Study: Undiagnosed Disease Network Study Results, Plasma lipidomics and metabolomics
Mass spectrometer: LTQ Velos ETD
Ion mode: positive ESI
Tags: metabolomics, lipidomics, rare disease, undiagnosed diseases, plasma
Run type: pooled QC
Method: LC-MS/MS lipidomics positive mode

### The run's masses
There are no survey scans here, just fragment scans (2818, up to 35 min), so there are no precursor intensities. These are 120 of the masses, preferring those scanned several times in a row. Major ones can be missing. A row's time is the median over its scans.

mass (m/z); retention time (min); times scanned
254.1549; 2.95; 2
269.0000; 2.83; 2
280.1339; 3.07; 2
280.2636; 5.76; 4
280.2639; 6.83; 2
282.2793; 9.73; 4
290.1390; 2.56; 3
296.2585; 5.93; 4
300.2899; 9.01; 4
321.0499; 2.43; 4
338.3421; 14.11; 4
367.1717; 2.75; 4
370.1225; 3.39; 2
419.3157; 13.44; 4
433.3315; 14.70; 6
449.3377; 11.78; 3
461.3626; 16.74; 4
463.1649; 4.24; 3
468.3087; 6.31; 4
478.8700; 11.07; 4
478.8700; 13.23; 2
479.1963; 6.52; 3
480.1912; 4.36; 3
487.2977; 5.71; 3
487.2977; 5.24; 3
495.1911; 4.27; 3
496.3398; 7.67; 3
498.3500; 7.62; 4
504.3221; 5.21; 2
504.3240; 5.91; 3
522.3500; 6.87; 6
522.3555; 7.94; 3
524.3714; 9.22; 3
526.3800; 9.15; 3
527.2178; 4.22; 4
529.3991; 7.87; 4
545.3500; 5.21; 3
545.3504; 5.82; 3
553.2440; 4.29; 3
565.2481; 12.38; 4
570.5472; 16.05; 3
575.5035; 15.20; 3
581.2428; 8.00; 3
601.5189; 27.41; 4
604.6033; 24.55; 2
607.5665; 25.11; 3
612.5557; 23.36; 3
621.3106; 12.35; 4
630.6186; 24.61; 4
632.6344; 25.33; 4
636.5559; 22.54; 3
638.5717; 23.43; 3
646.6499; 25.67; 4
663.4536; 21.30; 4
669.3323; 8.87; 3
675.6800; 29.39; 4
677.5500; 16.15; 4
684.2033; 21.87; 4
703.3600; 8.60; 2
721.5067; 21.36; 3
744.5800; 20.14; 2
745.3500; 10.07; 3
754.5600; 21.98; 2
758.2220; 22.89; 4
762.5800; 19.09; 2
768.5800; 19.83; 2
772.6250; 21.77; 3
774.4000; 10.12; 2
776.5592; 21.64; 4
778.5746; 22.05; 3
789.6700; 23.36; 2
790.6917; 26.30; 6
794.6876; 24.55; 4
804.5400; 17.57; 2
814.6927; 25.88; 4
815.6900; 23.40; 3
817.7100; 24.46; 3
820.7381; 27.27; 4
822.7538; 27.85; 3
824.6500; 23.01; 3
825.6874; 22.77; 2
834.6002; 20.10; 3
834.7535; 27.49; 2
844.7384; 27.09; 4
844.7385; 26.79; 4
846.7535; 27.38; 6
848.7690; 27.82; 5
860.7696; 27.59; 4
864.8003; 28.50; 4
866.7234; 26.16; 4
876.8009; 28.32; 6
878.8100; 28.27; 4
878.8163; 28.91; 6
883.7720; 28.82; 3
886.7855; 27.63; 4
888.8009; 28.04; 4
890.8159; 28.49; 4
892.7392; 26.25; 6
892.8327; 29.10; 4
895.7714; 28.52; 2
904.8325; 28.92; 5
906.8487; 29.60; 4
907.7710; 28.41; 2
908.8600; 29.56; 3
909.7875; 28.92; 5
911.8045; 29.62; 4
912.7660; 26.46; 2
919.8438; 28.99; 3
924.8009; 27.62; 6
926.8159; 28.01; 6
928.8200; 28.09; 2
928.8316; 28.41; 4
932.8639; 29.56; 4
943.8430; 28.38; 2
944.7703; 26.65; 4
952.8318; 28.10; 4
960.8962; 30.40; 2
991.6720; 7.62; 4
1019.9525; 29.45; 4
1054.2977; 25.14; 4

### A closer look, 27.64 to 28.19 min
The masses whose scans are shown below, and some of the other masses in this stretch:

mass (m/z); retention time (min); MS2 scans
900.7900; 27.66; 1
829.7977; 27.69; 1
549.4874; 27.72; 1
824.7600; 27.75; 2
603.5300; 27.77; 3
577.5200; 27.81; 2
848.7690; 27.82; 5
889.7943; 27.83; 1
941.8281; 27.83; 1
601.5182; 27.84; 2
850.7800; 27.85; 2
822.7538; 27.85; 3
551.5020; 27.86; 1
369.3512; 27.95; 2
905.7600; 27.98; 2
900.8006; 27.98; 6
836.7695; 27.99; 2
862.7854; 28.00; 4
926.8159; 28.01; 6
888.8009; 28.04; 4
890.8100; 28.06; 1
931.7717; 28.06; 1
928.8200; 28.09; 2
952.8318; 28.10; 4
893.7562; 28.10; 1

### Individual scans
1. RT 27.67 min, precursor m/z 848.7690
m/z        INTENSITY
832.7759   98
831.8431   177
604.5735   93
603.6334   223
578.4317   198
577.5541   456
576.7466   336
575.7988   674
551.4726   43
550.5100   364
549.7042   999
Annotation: Ion formula probably C53H102NO6+.

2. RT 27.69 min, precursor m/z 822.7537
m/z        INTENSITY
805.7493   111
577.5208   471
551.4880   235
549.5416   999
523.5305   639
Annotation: The ion is C51H100NO6+. This scan alone may not settle the call.

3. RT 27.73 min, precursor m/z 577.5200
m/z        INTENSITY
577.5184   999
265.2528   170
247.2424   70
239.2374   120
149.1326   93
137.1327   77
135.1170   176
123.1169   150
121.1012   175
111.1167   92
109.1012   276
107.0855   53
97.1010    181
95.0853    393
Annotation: The ion is C37H69O4+. Likely class: Glycerolipids.
Peak assignments: 577.5184: precursor; 265.2528: C18H33O+; 247.2424: C18H31+; 239.2374: C16H31O+; 149.1326: C11H17+; 137.1327: C10H17+; 135.1170: C10H15+; 123.1169: C9H15+; 121.1012: C9H13+; 111.1167: C8H15+; 109.1012: C8H13+; 107.0855: C8H11+; 97.1010: C7H13+; 95.0853: C7H11+

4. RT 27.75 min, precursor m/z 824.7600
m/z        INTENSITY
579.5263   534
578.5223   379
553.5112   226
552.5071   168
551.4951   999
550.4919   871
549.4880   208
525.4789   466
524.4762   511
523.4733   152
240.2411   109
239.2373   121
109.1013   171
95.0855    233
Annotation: Ion formula probably C51H100NO6+. What was isolated is the M+2 isotope of that ion.

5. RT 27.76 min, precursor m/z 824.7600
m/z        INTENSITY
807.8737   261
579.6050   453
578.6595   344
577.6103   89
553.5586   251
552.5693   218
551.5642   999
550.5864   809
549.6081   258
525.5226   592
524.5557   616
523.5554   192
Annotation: Ion formula probably C51H100NO6+. What was isolated is the M+2 isotope of that ion.

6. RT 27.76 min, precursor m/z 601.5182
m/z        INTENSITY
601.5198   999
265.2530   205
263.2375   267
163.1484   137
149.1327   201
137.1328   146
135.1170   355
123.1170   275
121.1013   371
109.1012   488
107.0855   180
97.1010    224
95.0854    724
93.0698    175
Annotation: Ion C39H69O4+, likely [M+H-H2O]+ of C39H70O5; structure open.
Peak assignments: 601.5198: precursor; 265.2530: C18H33O+; 263.2375: C18H31O+; 163.1484: C12H19+; 149.1327: C11H17+; 137.1328: C10H17+; 135.1170: C10H15+; 123.1170: C9H15+; 121.1013: C9H13+; 109.1012: C8H13+; 107.0855: C8H11+; 97.1010: C7H13+; 95.0854: C7H11+; 93.0698: C7H9+

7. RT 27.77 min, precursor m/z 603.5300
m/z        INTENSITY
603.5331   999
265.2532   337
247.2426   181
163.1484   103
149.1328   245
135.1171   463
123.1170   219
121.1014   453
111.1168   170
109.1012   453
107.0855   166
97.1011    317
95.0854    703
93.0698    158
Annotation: Fragments with one fitting formula: 163.1484 C12H19+, 149.1328 C11H17+, 135.1171 C10H15+, 123.1170 C9H15+, 121.1014 C9H13+, 111.1168 C8H15+, 109.1012 C8H13+, 107.0855 C8H11+, 97.1011 C7H13+, 95.0854 C7H11+, 93.0698 C7H9+. No formula scored well. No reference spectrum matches.

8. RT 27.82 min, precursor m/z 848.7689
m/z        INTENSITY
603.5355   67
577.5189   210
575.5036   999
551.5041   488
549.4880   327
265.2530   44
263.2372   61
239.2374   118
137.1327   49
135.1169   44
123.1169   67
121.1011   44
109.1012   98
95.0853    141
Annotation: Lipid: TG 50:2 (C53H98O6, [M+NH4]+).
Peak assignments: 603.5355: C39H71O4+; 577.5189: C37H69O4+; 575.5036: C37H67O4+; 551.5041: C35H67O4+; 549.4880: C35H65O4+; 265.2530: C18H33O+; 263.2372: C18H31O+; 239.2374: C16H31O+; 137.1327: C10H17+; 135.1169: C10H15+; 123.1169: C9H15+; 121.1011: C9H13+; 109.1012: C8H13+; 95.0853: C7H11+

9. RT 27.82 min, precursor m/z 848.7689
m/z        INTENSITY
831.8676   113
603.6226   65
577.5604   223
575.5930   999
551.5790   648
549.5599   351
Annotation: The ion is C53H102NO6+. This scan alone may not settle the call.

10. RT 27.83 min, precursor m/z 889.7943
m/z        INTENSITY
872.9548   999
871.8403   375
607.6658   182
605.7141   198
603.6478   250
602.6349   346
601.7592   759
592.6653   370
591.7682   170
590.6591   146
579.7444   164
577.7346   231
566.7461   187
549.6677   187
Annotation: Ion formula probably C55H105N2O6+. This ion alone may not settle the call.

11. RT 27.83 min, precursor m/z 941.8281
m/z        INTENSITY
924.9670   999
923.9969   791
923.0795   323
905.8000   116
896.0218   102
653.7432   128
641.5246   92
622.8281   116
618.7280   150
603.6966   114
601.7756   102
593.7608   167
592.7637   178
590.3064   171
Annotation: Ion formula probably C59H109N2O6+. This ion alone may not settle the call.

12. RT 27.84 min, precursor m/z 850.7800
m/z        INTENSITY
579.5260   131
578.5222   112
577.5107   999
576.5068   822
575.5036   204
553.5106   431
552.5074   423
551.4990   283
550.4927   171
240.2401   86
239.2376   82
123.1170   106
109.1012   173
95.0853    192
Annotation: Ion formula probably C53H102NO6+. What was isolated is the M+2 isotope of that ion.

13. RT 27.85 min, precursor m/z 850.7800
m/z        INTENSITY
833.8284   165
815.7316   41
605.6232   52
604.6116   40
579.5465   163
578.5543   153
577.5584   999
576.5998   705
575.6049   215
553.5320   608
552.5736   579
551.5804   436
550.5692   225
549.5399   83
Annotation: Ion formula probably C53H102NO6+. What was isolated is the M+2 isotope of that ion.

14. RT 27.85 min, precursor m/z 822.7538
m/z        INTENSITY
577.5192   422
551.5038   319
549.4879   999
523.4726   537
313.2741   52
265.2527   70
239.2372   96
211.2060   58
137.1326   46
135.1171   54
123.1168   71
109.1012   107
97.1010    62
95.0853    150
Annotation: Lipid: TG 48:1 (C51H96O6, [M+NH4]+).
Peak assignments: 577.5192: C37H69O4+; 551.5038: C35H67O4+; 549.4879: C35H65O4+; 523.4726: C33H63O4+; 313.2741: C19H37O3+; 265.2527: C18H33O+; 239.2372: C16H31O+; 211.2060: C14H27O+; 137.1326: C10H17+; 135.1171: C10H15+; 123.1168: C9H15+; 109.1012: C8H13+; 97.1010: C7H13+; 95.0853: C7H11+

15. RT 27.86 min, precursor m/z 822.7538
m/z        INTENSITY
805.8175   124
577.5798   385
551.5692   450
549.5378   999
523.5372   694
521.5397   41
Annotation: Ion formula probably C51H100NO6+. This scan alone may not settle the call.

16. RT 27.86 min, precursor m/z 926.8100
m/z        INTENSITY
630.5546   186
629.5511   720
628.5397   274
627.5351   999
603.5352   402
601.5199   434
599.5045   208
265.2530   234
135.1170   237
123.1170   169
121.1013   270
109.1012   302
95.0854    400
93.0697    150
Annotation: Ion formula probably C59H106NO6+.

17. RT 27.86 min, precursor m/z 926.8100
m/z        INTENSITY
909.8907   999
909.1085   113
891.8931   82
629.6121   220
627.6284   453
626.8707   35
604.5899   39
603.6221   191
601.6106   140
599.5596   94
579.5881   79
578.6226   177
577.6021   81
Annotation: The ion is C59H106NO6+. What was isolated is the M+2 isotope of that ion.

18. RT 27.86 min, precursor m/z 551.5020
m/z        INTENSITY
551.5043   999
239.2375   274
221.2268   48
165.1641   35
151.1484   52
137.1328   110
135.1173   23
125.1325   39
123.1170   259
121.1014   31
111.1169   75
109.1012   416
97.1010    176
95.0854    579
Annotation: The ion is C35H67O4+.
Peak assignments: 551.5043: precursor; 239.2375: C16H31O+; 221.2268: C16H29+; 165.1641: C12H21+; 151.1484: C11H19+; 137.1328: C10H17+; 135.1173: C10H15+; 125.1325: C9H17+; 123.1170: C9H15+; 121.1014: C9H13+; 111.1169: C8H15+; 109.1012: C8H13+; 97.1010: C7H13+; 95.0854: C7H11+

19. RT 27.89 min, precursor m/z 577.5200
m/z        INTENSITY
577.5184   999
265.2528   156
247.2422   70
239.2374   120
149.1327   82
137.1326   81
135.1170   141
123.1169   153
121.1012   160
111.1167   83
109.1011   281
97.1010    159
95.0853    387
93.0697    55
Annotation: The ion is C37H69O4+.
Peak assignments: 577.5184: precursor; 265.2528: C18H33O+; 247.2422: C18H31+; 239.2374: C16H31O+; 149.1327: C11H17+; 137.1326: C10H17+; 135.1170: C10H15+; 123.1169: C9H15+; 121.1012: C9H13+; 111.1167: C8H15+; 109.1011: C8H13+; 97.1010: C7H13+; 95.0853: C7H11+; 93.0697: C7H9+

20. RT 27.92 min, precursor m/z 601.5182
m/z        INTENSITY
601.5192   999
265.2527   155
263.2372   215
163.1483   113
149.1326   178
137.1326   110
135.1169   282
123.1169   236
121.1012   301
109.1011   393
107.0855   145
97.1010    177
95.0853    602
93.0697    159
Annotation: Ion C39H69O4+, likely [M+H-H2O]+ of C39H70O5; structure open.
Peak assignments: 601.5192: precursor; 265.2527: C18H33O+; 263.2372: C18H31O+; 163.1483: C12H19+; 149.1326: C11H17+; 137.1326: C10H17+; 135.1169: C10H15+; 123.1169: C9H15+; 121.1012: C9H13+; 109.1011: C8H13+; 107.0855: C8H11+; 97.1010: C7H13+; 95.0853: C7H11+; 93.0697: C7H9+

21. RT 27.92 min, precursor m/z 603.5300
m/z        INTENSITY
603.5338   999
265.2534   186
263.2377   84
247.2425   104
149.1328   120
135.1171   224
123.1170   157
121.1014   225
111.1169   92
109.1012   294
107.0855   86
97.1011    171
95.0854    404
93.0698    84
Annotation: Fragments with one fitting formula: 149.1328 C11H17+, 135.1171 C10H15+, 123.1170 C9H15+, 121.1014 C9H13+, 111.1169 C8H15+, 109.1012 C8H13+, 107.0855 C8H11+, 97.1011 C7H13+, 95.0854 C7H11+, 93.0698 C7H9+. No formula scored well. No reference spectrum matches.

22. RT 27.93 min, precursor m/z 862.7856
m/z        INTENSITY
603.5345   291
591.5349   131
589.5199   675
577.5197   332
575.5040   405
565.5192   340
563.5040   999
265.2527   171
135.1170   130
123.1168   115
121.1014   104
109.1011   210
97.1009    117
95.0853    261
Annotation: [M+NH4]+ of TG 51:2, C54H100O6 (rule-based lipid annotation).
Peak assignments: 603.5345: C39H71O4+; 591.5349: C38H71O4+; 589.5199: C38H69O4+; 577.5197: C37H69O4+; 575.5040: C37H67O4+; 565.5192: C36H69O4+; 563.5040: C36H67O4+; 265.2527: C18H33O+; 135.1170: C10H15+; 123.1168: C9H15+; 121.1014: C9H13+; 109.1011: C8H13+; 97.1009: C7H13+; 95.0853: C7H11+

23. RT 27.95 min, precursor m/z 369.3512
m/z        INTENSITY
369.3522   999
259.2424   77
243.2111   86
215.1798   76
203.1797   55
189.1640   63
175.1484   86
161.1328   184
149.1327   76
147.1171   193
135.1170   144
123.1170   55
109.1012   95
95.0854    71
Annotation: The ion is C27H45+.
Peak assignments: 369.3522: precursor; 259.2424: C19H31+; 243.2111: C18H27+; 215.1798: C16H23+; 203.1797: C15H23+; 189.1640: C14H21+; 175.1484: C13H19+; 161.1328: C12H17+; 149.1327: C11H17+; 147.1171: C11H15+; 135.1170: C10H15+; 123.1170: C9H15+; 109.1012: C8H13+; 95.0854: C7H11+

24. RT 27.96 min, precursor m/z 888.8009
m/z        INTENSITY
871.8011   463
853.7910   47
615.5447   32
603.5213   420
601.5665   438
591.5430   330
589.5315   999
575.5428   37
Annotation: Ion formula probably C56H106NO6+.

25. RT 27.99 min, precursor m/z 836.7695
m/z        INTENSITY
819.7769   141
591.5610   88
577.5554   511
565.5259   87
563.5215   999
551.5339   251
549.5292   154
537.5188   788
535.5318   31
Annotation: Ion formula probably C52H102NO6+. This scan alone may not settle the call.

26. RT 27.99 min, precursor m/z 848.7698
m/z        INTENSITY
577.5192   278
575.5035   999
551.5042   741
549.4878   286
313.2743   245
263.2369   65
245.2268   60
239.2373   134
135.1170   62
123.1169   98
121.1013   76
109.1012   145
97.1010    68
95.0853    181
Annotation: [M+NH4]+ of TG 50:2, C53H98O6 (rule-based lipid annotation).
Peak assignments: 577.5192: C37H69O4+; 575.5035: C37H67O4+; 551.5042: C35H67O4+; 549.4878: C35H65O4+; 313.2743: C19H37O3+; 263.2369: C18H31O+; 245.2268: C18H29+; 239.2373: C16H31O+; 135.1170: C10H15+; 123.1169: C9H15+; 121.1013: C9H13+; 109.1012: C8H13+; 97.1010: C7H13+; 95.0853: C7H11+

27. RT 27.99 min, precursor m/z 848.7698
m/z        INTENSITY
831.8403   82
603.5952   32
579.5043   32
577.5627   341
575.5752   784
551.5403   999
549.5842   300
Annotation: Ion formula probably C53H102NO6+.
Peak assignments: 575.5752: C39H75O2+; 551.5403: C36H71O3+

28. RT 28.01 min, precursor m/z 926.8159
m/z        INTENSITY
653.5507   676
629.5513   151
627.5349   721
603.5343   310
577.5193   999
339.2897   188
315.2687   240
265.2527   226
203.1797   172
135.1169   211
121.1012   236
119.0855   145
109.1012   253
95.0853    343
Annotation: triacylglycerol; TG 56:5; C59H104O6; [M+NH4]+.
Peak assignments: 653.5507: C43H73O4+; 629.5513: C41H73O4+; 627.5349: C41H71O4+; 603.5343: C39H71O4+; 577.5193: C37H69O4+; 339.2897: C21H39O3+; 315.2687: C22H35O+; 265.2527: C18H33O+; 203.1797: C15H23+; 135.1169: C10H15+; 121.1012: C9H13+; 119.0855: C9H11+; 109.1012: C8H13+; 95.0853: C7H11+

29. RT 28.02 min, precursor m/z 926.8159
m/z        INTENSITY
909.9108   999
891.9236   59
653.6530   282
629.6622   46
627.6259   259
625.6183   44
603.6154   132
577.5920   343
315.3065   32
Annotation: Ion formula probably C59H108NO6+. This scan alone may not settle the call.

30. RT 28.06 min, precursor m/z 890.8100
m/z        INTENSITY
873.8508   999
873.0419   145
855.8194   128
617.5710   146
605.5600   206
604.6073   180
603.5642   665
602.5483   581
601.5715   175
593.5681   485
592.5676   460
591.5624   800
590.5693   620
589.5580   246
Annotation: Ion formula probably C56H106NO6+. What was isolated is the M+2 isotope of that ion.

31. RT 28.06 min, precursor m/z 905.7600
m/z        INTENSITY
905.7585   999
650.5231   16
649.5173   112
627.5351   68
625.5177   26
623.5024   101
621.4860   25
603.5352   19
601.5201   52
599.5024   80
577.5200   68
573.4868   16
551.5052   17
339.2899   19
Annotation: Ion C57H102NaO6+, likely [M+Na]+ of C57H102O6; structure open.
Peak assignments: 905.7585: precursor; 649.5173: C41H70NaO4+; 621.4860: C39H66NaO4+; 601.5201: C39H69O4+; 577.5200: C37H69O4+; 551.5052: C35H67O4+; 339.2899: C21H39O3+

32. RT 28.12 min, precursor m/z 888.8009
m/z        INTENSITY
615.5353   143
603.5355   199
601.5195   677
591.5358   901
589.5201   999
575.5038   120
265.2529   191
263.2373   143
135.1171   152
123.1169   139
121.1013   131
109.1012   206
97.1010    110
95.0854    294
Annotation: [M+NH4]+ of TG 53:3, C56H102O6 (rule-based lipid annotation).
Peak assignments: 615.5353: C40H71O4+; 603.5355: C39H71O4+; 601.5195: C39H69O4+; 591.5358: C38H71O4+; 589.5201: C38H69O4+; 575.5038: C37H67O4+; 265.2529: C18H33O+; 263.2373: C18H31O+; 135.1171: C10H15+; 123.1169: C9H15+; 121.1013: C9H13+; 109.1012: C8H13+; 97.1010: C7H13+; 95.0854: C7H11+

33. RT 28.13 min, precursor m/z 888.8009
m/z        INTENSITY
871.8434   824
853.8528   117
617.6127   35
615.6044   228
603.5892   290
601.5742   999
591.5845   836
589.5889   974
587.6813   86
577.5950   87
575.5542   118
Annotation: The ion is C56H106NO6+. This scan alone may not settle the call.

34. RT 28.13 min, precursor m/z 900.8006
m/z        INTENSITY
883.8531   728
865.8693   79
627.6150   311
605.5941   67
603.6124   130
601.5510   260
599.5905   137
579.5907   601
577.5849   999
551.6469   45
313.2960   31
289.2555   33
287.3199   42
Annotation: Ion formula probably C57H106NO6+.

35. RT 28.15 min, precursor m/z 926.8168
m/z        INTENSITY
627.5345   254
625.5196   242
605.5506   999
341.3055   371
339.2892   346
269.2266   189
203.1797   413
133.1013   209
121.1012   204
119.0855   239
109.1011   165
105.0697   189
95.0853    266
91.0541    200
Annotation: [M+NH4]+ of TG 56:5, C59H104O6 (rule-based lipid annotation). Sum composition; the individual chains are not resolved.
Peak assignments: 627.5345: C41H71O4+; 625.5196: C41H69O4+; 605.5506: C39H73O4+; 341.3055: C21H41O3+; 339.2892: C21H39O3+; 269.2266: C20H29+; 203.1797: C15H23+; 133.1013: C10H13+; 121.1012: C9H13+; 119.0855: C9H11+; 109.1011: C8H13+; 105.0697: C8H9+; 95.0853: C7H11+; 91.0541: C7H7+

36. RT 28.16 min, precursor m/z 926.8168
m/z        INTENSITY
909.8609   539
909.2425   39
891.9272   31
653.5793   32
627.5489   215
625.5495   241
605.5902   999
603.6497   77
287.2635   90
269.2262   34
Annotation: The ion is C59H108NO6+.
Peak assignments: 605.5902: C43H75N+•

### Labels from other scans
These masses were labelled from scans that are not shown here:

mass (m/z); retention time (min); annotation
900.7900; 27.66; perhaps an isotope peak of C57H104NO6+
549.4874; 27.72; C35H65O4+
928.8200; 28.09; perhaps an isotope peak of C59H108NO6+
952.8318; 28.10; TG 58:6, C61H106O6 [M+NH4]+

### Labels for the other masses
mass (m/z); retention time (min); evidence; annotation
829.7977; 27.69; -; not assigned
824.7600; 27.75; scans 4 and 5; perhaps an isotope peak of C51H100NO6+
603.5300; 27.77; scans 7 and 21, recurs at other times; not assigned (perhaps background, or a peak's tail)
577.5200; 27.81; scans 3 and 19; C37H69O4+
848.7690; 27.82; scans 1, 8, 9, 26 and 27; TG 50:2, C53H98O6 [M+NH4]+
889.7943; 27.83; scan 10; tentatively C55H105N2O6+
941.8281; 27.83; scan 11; tentatively C59H109N2O6+
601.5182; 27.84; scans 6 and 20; probably C39H70O5 [M+H-H2O]+
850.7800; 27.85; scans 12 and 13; perhaps an isotope peak of C53H102NO6+
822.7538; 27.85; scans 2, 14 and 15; TG 48:1, C51H96O6 [M+NH4]+
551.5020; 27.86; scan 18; C35H67O4+
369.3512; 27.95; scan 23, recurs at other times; C27H45+ (perhaps background, or a peak's tail)
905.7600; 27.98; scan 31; probably C57H102O6 [M+Na]+
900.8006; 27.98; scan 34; tentatively C57H106NO6+
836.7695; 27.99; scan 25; tentatively C52H102NO6+
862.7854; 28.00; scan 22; TG 51:2, C54H100O6 [M+NH4]+
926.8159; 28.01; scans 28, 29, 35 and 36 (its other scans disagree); TG 56:5, C59H104O6 [M+NH4]+
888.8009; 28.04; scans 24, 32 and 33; TG 53:3, C56H102O6 [M+NH4]+
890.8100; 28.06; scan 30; perhaps an isotope peak of C56H106NO6+
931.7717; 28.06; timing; probably [M+Na]+ of the molecule that gives 926.8159 (TG 56:5)
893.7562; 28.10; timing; probably [M+Na]+ of the molecule that gives 888.8009 (TG 53:3)

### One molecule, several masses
- At 28.01 min, 2 masses probably come from one molecule, TG 56:5 (C59H104O6): 926.8159 [M+NH4]+ and 931.7717 [M+Na]+.
- At 28.04 min, 2 masses probably come from one molecule, TG 53:3 (C56H102O6): 888.8009 [M+NH4]+ and 893.7562 [M+Na]+.